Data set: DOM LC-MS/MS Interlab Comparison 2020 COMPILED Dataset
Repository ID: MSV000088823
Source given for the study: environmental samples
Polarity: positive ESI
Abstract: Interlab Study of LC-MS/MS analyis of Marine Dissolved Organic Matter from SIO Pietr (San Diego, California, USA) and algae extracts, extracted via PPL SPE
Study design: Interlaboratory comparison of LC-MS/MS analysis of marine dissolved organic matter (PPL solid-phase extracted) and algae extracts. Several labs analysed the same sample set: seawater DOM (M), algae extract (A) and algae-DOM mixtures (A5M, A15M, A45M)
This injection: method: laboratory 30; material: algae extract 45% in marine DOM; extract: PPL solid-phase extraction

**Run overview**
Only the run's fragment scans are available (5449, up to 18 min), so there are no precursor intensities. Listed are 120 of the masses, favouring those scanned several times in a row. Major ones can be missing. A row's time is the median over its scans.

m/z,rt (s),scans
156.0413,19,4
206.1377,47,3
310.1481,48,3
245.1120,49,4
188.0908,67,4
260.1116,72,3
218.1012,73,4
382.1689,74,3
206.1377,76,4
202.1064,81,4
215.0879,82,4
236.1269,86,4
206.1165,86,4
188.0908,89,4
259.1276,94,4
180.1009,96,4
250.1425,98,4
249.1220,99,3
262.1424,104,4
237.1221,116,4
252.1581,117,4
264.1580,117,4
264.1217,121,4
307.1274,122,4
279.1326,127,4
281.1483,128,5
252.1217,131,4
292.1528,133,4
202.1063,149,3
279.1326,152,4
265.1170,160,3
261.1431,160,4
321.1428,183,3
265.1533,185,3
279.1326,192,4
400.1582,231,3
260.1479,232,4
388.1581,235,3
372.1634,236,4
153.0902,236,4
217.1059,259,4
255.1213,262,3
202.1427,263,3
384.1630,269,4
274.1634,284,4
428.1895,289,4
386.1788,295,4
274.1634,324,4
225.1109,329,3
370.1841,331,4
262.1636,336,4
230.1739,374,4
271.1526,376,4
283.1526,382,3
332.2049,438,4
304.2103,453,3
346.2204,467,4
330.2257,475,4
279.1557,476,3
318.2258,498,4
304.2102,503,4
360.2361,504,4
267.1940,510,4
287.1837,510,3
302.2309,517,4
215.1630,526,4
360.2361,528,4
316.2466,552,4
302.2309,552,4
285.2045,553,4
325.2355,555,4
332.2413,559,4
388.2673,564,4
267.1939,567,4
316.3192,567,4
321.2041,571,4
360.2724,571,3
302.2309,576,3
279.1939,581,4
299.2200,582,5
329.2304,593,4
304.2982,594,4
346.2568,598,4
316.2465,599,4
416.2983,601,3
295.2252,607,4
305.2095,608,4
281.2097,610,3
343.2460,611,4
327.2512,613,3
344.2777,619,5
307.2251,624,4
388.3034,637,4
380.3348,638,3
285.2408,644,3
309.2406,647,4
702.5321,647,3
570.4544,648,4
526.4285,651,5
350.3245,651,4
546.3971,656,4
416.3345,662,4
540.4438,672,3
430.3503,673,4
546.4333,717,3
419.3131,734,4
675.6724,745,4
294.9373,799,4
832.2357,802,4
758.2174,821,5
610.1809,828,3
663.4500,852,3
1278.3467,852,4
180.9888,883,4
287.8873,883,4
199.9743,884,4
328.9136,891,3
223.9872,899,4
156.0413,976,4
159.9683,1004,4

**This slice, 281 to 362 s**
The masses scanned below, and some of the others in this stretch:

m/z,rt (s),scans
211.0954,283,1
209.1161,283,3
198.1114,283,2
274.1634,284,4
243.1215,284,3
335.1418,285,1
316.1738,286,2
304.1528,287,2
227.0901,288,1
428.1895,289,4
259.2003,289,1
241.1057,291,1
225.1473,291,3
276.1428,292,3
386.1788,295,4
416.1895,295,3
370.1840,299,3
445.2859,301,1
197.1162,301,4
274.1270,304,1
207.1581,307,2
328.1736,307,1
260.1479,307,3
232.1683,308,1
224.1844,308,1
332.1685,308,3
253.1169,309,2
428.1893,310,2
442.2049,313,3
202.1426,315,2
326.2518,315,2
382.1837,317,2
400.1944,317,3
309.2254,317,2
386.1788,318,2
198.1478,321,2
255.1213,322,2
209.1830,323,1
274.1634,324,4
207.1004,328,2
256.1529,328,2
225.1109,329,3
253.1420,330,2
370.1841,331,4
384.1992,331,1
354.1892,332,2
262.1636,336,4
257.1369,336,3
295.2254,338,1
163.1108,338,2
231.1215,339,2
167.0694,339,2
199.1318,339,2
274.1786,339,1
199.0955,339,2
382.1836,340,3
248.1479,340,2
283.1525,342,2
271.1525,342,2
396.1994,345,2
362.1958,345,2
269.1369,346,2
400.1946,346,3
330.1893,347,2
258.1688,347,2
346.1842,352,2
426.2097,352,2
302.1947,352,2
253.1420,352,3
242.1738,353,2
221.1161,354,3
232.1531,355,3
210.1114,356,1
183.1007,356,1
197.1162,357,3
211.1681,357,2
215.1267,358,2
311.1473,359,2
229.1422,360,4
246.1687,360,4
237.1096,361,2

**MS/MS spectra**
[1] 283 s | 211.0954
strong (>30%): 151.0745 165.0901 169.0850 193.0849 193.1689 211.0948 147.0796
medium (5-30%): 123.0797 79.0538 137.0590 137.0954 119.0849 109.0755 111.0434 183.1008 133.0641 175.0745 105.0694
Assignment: Fragments: 169.0850 C9H13O3+, 165.0901 C10H13O2+, 151.0745 C9H11O2+. Ion formula C11H15O4+; adduct and structure open. Confidence 1.00.

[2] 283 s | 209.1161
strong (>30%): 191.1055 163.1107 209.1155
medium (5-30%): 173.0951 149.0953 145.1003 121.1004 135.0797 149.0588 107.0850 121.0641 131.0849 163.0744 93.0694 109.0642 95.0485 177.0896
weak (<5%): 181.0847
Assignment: Assigned ions: 191.1055 C12H15O2+, 173.0951 C12H13O+, 163.1107 C11H15O+. Level 3: related to the [M+H-H2O]+ ion of 5-(6-Methyl-6-hydroxyheptyl)furan-2(5H)-one, CC(C)(O)CCCCCC1C=CC(=O)O1, with +O -H2 (+13.9793 Da). That gives C12H17O3+. The formula is firmer than the structure.

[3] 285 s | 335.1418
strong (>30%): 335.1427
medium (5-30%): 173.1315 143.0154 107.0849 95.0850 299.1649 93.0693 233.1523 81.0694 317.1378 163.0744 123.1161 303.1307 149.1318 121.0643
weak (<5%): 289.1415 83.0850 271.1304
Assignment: Neutral losses: HCl to 299.1649. Small ions: 173.1315 C13H17+, 107.0849 C8H11+, 95.0850 C7H11+, 93.0693 C7H9+, 81.0694 C6H9+.

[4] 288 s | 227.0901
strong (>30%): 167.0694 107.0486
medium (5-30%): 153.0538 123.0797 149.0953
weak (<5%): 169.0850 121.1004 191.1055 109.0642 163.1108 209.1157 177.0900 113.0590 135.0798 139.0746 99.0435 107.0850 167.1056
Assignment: Ion formula C11H15O5+; adduct and structure open. Confidence 1.00.

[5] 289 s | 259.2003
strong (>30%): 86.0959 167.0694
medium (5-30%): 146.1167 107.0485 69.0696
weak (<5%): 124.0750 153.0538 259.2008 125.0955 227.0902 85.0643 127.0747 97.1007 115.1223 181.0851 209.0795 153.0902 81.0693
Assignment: Peaks explained: 146.1167 C7H16NO2+, 86.0959 C5H12N+. C13H27N2O3+; most likely C13H26N2O3 as [M+H]+. No structure assigned. Confidence 0.98. Likely class: Carboxylic acids and derivatives.

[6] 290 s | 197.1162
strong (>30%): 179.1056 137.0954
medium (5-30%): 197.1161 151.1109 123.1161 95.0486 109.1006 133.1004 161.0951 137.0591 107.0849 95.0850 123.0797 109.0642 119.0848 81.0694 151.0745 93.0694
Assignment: Peaks explained: 179.1056 C11H15O2+, 151.1109 C10H15O+, 137.0954 C9H13O+, 123.1161 C9H15+, 109.1006 C8H13+, 95.0486 C6H7O+. C11H17O3+; most likely C11H16O3 as [M+H]+. No structure assigned. Confidence 0.75.
Ranked candidates for C11H16O3 [M+H]+:
  14% Loliolide, CC1(C)CC(O)CC2(C)OC(=O)C=C12
  86% none of these

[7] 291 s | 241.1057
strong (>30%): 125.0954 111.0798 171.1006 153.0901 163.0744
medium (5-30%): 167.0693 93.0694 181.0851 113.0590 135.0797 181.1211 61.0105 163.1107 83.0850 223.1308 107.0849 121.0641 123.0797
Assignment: Fragment formulas: 171.1006 C9H15O3+, 153.0901 C9H13O2+, 125.0954 C8H13O+, 111.0798 C7H11O+. Ion formula C12H17O5+; adduct and structure open. Confidence 0.99.

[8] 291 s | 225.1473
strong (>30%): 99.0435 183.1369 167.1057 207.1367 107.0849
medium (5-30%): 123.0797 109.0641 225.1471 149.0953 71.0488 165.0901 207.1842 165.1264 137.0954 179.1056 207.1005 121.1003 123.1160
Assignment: Fragments: 183.1369 C11H19O2+, 167.1057 C10H15O2+, 99.0435 C5H7O2+. Ion formula C13H21O3+; adduct and structure open. Confidence 1.00.

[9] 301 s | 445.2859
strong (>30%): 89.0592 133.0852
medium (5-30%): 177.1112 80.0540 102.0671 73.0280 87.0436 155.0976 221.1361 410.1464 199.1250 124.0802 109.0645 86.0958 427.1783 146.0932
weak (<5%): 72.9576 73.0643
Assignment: Small ions: 133.0852 C6H13O3+, 109.0645 C7H9O+, 89.0592 C4H9O2+, 87.0436 C4H7O2+, 73.0280 C3H5O2+. Often a marker: 133.0852 (polyethylene glycol unit), 89.0592 (polyethylene glycol unit); isomers are possible.

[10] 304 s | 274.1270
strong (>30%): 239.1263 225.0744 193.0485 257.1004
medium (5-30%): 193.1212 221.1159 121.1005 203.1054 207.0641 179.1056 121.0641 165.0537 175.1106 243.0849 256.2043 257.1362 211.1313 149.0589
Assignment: Neutral losses: NH3 to 257.1004, CH5N to 243.0849. Assigned product ions: 257.1004 C12H17O6+, 225.0744 C11H13O5+, 207.0641 C11H11O4+, 193.0485 C10H9O4+, 179.1056 C11H15O2+, 121.0641 C8H9O+. C12H20NO6+; most likely C12H16O6 as [M+NH4]+. No structure assigned. Confidence 0.97.

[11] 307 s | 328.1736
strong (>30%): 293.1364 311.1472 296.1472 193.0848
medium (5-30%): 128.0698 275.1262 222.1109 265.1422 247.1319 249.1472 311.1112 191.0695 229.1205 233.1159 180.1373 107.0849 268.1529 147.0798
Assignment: Neutral losses: NH3 to 311.1472, CH4O to 296.1472, H2O + NH3 to 293.1364. Best ion formula, uncertain: C16H26NO6+. This scan alone may not settle the call. Confidence 0.88.

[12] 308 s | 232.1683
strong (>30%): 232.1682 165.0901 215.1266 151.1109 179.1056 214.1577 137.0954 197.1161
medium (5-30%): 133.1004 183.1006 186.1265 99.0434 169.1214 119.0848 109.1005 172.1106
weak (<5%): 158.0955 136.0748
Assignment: Neutral losses: H2O to 214.1577, C2H6O to 186.1265. Best ion formula, uncertain: C15H22NO+.

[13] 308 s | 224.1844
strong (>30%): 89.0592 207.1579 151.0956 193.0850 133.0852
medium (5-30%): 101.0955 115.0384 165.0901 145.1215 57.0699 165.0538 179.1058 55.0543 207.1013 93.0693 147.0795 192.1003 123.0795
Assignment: Neutral losses: NH3 to 207.1579. Fragments: 207.1579 C10H23O4+, 151.0956 C6H15O4+, 89.0592 C4H9O2+. [M+NH4]+ of C10H22O4, probably Triethylene glycol monobutyl ether, CCCCOCCOCCOCCO. Confidence 0.90. Likely class: Organooxygen compounds.
Ranked candidates for C10H22O4 [M+NH4]+:
  90% Triethylene glycol monobutyl ether, CCCCOCCOCCOCCO
  10% none of these

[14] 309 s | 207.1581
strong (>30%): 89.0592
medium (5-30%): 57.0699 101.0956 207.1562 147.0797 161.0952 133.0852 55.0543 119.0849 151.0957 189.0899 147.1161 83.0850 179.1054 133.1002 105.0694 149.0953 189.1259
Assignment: Comes out with scan 13, and the two masses fit one molecule, C10H22O4, as [M+NH4]+ there and [M+H]+ here. Assigned ions: 89.0592 C4H9O2+, 57.0699 C4H9+. [M+H]+ of C10H22O4, probably Triethylene glycol monobutyl ether, CCCCOCCOCCOCCO. Confidence 0.82. Likely class: Organooxygen compounds.
Ranked candidates for C10H22O4 [M+H]+:
  82% Triethylene glycol monobutyl ether, CCCCOCCOCCOCCO
  18% none of these

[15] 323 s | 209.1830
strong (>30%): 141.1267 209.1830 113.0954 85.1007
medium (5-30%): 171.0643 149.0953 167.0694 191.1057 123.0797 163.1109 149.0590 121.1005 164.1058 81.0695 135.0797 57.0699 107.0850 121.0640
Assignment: No confident match or formula.

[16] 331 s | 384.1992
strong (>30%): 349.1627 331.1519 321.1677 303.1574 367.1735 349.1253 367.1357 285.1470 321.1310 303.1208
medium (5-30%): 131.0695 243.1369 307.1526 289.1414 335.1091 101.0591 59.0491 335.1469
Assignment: Neutral losses: NH3 to 367.1735, H2O + NH3 to 349.1627. Candidate ion formulas, none certain: C19H30NO7+, score 0.85. Top candidate: [M+NH4]+ of C19H26O7. If C19H30NO7+: peaks explained: 349.1627 C19H25O6+, 331.1519 C19H23O5+, 321.1677 C18H25O5+.

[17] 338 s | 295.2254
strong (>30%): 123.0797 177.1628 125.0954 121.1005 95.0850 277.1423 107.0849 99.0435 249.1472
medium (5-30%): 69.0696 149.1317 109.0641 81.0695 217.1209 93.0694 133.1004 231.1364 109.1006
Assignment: Peaks explained: 177.1628 C13H21+, 123.0797 C8H11O+. C18H31O3+; most likely C18H30O3 as [M+H]+. No structure assigned. Confidence 0.78.

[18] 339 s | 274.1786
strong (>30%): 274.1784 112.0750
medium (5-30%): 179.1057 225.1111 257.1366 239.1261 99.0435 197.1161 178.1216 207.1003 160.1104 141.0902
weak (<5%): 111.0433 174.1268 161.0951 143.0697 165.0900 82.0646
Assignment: Best ion formula, uncertain: C17H24NO2+. Confidence 0.84.

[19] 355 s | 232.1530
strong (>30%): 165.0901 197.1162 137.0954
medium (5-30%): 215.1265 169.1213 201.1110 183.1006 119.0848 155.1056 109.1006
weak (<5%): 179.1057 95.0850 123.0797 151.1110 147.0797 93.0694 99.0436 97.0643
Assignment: Assigned product ions: 197.1162 C11H17O3+, 165.0901 C10H13O2+. Ion formula C11H22NO4+; adduct and structure open. Confidence 1.00.

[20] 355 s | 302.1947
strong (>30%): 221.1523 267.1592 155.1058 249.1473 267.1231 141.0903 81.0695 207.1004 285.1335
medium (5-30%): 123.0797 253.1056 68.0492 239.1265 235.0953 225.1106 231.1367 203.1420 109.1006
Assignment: Ion formula C15H28NO5+; adduct and structure open. Confidence 0.95.

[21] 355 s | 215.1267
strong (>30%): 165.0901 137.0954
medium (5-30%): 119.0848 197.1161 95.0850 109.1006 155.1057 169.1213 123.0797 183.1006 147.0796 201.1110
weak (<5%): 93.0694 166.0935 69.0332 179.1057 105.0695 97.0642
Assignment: Fragment formulas: 165.0901 C10H13O2+, 137.0954 C9H13O+, 119.0848 C9H11+. Ion formula C11H19O4+; adduct and structure open. Confidence 1.00.

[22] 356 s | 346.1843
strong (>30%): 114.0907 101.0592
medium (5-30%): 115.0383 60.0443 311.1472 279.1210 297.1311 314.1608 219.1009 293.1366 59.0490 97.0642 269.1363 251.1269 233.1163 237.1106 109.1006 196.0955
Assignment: Assigned ions: 311.1472 C16H23O6+, 279.1210 C15H19O5+, 115.0383 C5H7O3+, 101.0592 C5H9O2+. Ion formula C16H28NO7+; adduct and structure open. Confidence 0.98.

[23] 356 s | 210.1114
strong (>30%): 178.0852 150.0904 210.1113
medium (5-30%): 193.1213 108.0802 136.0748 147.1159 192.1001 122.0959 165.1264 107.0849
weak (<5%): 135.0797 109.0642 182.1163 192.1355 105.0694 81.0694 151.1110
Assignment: Assigned product ions: 192.1001 C11H14NO2+, 178.0852 C10H12NO2+, 150.0904 C9H12NO+, 136.0748 C8H10NO+, 122.0959 C8H12N+, 108.0802 C7H10N+. Ion formula C11H16NO3+; adduct and structure open. Confidence 1.00.

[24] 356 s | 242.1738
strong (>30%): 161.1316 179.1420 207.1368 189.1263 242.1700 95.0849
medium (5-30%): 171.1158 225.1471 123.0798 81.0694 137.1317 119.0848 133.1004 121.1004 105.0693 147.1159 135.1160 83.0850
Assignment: Assigned product ions: 207.1368 C13H19O2+, 189.1263 C13H17O+, 179.1420 C12H19O+, 171.1158 C13H15+, 161.1316 C12H17+, 95.0849 C7H11+. Ion formula C13H24NO3+; adduct and structure open. Confidence 0.99.

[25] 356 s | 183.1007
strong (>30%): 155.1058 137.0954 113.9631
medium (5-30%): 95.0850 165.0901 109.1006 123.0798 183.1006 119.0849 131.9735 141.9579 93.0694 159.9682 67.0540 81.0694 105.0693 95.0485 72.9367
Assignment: Assigned product ions: 165.0901 C10H13O2+, 155.1058 C9H15O2+, 137.0954 C9H13O+, 123.0798 C8H11O+, 109.1006 C8H13+, 95.0850 C7H11+. Ion formula C10H15O3+; adduct and structure open. Confidence 1.00.

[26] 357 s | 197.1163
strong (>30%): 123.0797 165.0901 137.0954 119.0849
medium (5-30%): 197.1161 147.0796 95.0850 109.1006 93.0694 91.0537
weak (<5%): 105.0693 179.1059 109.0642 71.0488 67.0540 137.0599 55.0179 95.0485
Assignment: Ion formula C11H17O3+; adduct and structure open. Confidence 1.00.

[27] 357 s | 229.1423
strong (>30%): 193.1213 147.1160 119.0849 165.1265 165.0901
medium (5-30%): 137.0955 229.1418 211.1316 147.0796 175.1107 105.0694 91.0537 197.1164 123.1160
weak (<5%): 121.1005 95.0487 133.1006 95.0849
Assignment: Peaks explained: 193.1213 C12H17O2+, 147.1160 C11H15+. Ion formula C12H21O4+; adduct and structure open. Confidence 1.00.

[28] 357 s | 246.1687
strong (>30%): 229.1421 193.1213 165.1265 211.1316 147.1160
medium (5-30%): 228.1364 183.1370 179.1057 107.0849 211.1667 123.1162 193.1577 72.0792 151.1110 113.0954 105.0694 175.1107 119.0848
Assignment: Fragments: 229.1421 C12H21O4+, 193.1213 C12H17O2+. C12H24NO4+; most likely C12H20O4 as [M+NH4]+. No structure assigned. Confidence 0.96.

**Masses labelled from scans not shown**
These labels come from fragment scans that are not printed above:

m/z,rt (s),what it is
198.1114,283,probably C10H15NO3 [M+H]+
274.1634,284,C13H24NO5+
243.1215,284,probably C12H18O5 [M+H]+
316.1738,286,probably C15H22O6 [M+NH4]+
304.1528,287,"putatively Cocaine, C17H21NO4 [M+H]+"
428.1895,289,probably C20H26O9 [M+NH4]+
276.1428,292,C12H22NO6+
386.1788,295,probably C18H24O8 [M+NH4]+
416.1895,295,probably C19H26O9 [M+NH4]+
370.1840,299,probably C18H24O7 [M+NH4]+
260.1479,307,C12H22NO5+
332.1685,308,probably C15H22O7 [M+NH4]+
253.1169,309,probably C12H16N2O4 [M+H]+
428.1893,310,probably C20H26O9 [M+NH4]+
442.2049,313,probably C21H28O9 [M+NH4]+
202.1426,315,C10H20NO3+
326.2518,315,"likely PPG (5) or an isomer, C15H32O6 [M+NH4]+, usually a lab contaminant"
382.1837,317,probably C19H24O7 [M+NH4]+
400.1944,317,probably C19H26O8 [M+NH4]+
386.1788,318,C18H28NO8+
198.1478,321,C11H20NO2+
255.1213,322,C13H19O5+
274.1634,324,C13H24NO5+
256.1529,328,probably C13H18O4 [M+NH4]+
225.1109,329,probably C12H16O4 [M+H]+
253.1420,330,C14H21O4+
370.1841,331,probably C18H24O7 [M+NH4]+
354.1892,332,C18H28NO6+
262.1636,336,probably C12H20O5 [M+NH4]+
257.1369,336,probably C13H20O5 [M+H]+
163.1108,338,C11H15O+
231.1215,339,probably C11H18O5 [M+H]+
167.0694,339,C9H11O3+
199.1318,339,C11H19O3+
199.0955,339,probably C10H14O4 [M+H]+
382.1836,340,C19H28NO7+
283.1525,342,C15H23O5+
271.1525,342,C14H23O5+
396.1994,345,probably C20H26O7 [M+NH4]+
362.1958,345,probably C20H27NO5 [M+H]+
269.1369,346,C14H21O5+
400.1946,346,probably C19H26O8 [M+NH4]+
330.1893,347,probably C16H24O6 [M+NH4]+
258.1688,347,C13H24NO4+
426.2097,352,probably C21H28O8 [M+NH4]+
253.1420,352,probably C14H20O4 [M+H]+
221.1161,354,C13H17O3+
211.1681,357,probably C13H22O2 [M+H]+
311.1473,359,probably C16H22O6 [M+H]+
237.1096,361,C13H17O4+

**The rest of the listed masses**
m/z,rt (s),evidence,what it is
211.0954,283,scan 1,C11H15O4+
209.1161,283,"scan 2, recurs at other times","C12H17O3+ (perhaps background, or a peak's tail)"
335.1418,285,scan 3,unknown
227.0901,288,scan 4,C11H15O5+
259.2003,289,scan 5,probably C13H26N2O3 [M+H]+
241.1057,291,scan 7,C12H17O5+
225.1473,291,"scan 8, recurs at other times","C13H21O3+ (perhaps background, or a peak's tail)"
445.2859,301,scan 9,unknown
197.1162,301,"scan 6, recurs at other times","probably C11H16O3 [M+H]+ (perhaps background, or a peak's tail)"
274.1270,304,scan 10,probably C12H16O6 [M+NH4]+
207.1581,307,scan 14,"likely Triethylene glycol monobutyl ether, C10H22O4 [M+H]+, usually a lab contaminant"
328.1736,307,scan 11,tentatively C16H26NO6+
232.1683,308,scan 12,tentatively C15H22NO+
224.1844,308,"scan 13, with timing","probably [M+NH4]+ of the molecule that gives 207.1581 (likely Triethylene glycol monobutyl ether), usually a lab contaminant"
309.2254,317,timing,"probably [M+H]+ of the molecule that gives 326.2518 (likely PPG (5) or an isomer), usually a lab contaminant"
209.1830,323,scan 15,unknown
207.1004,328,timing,probably [M+H-H2O]+ of the molecule that gives 225.1109 (C12H16O4)
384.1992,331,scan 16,unknown
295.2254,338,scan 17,probably C18H30O3 [M+H]+
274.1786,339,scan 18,tentatively C17H24NO2+
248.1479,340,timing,probably [M+NH4]+ of the molecule that gives 231.1215 (C11H18O5)
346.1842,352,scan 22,C16H28NO7+
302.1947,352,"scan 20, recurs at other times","C15H28NO5+ (perhaps background, or a peak's tail)"
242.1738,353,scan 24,C13H24NO3+
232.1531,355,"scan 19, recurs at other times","C11H22NO4+ (perhaps background, or a peak's tail)"
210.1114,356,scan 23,C11H16NO3+
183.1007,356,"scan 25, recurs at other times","C10H15O3+ (perhaps background, or a peak's tail)"
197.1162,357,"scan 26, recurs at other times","C11H17O3+ (perhaps background, or a peak's tail)"
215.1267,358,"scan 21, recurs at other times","C11H19O4+ (perhaps background, or a peak's tail)"
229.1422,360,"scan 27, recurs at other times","C12H21O4+ (perhaps background, or a peak's tail)"
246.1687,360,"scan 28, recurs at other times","probably C12H20O4 [M+NH4]+ (perhaps background, or a peak's tail)"

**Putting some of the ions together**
- At 307 s, 2 masses probably come from one molecule, likely Triethylene glycol monobutyl ether (C10H22O4), usually a lab contaminant: 207.1581 [M+H]+ and 224.1844 [M+NH4]+.
- At 315 s, 2 masses probably come from one molecule, likely PPG (5) or an isomer (C15H32O6), usually a lab contaminant: 326.2518 [M+NH4]+ and 309.2254 [M+H]+.
- At 329 s, 2 masses probably come from one molecule, C12H16O4: 225.1109 [M+H]+ and 207.1004 [M+H-H2O]+.
- At 339 s, 2 masses probably come from one molecule, C11H18O5: 231.1215 [M+H]+ and 248.1479 [M+NH4]+.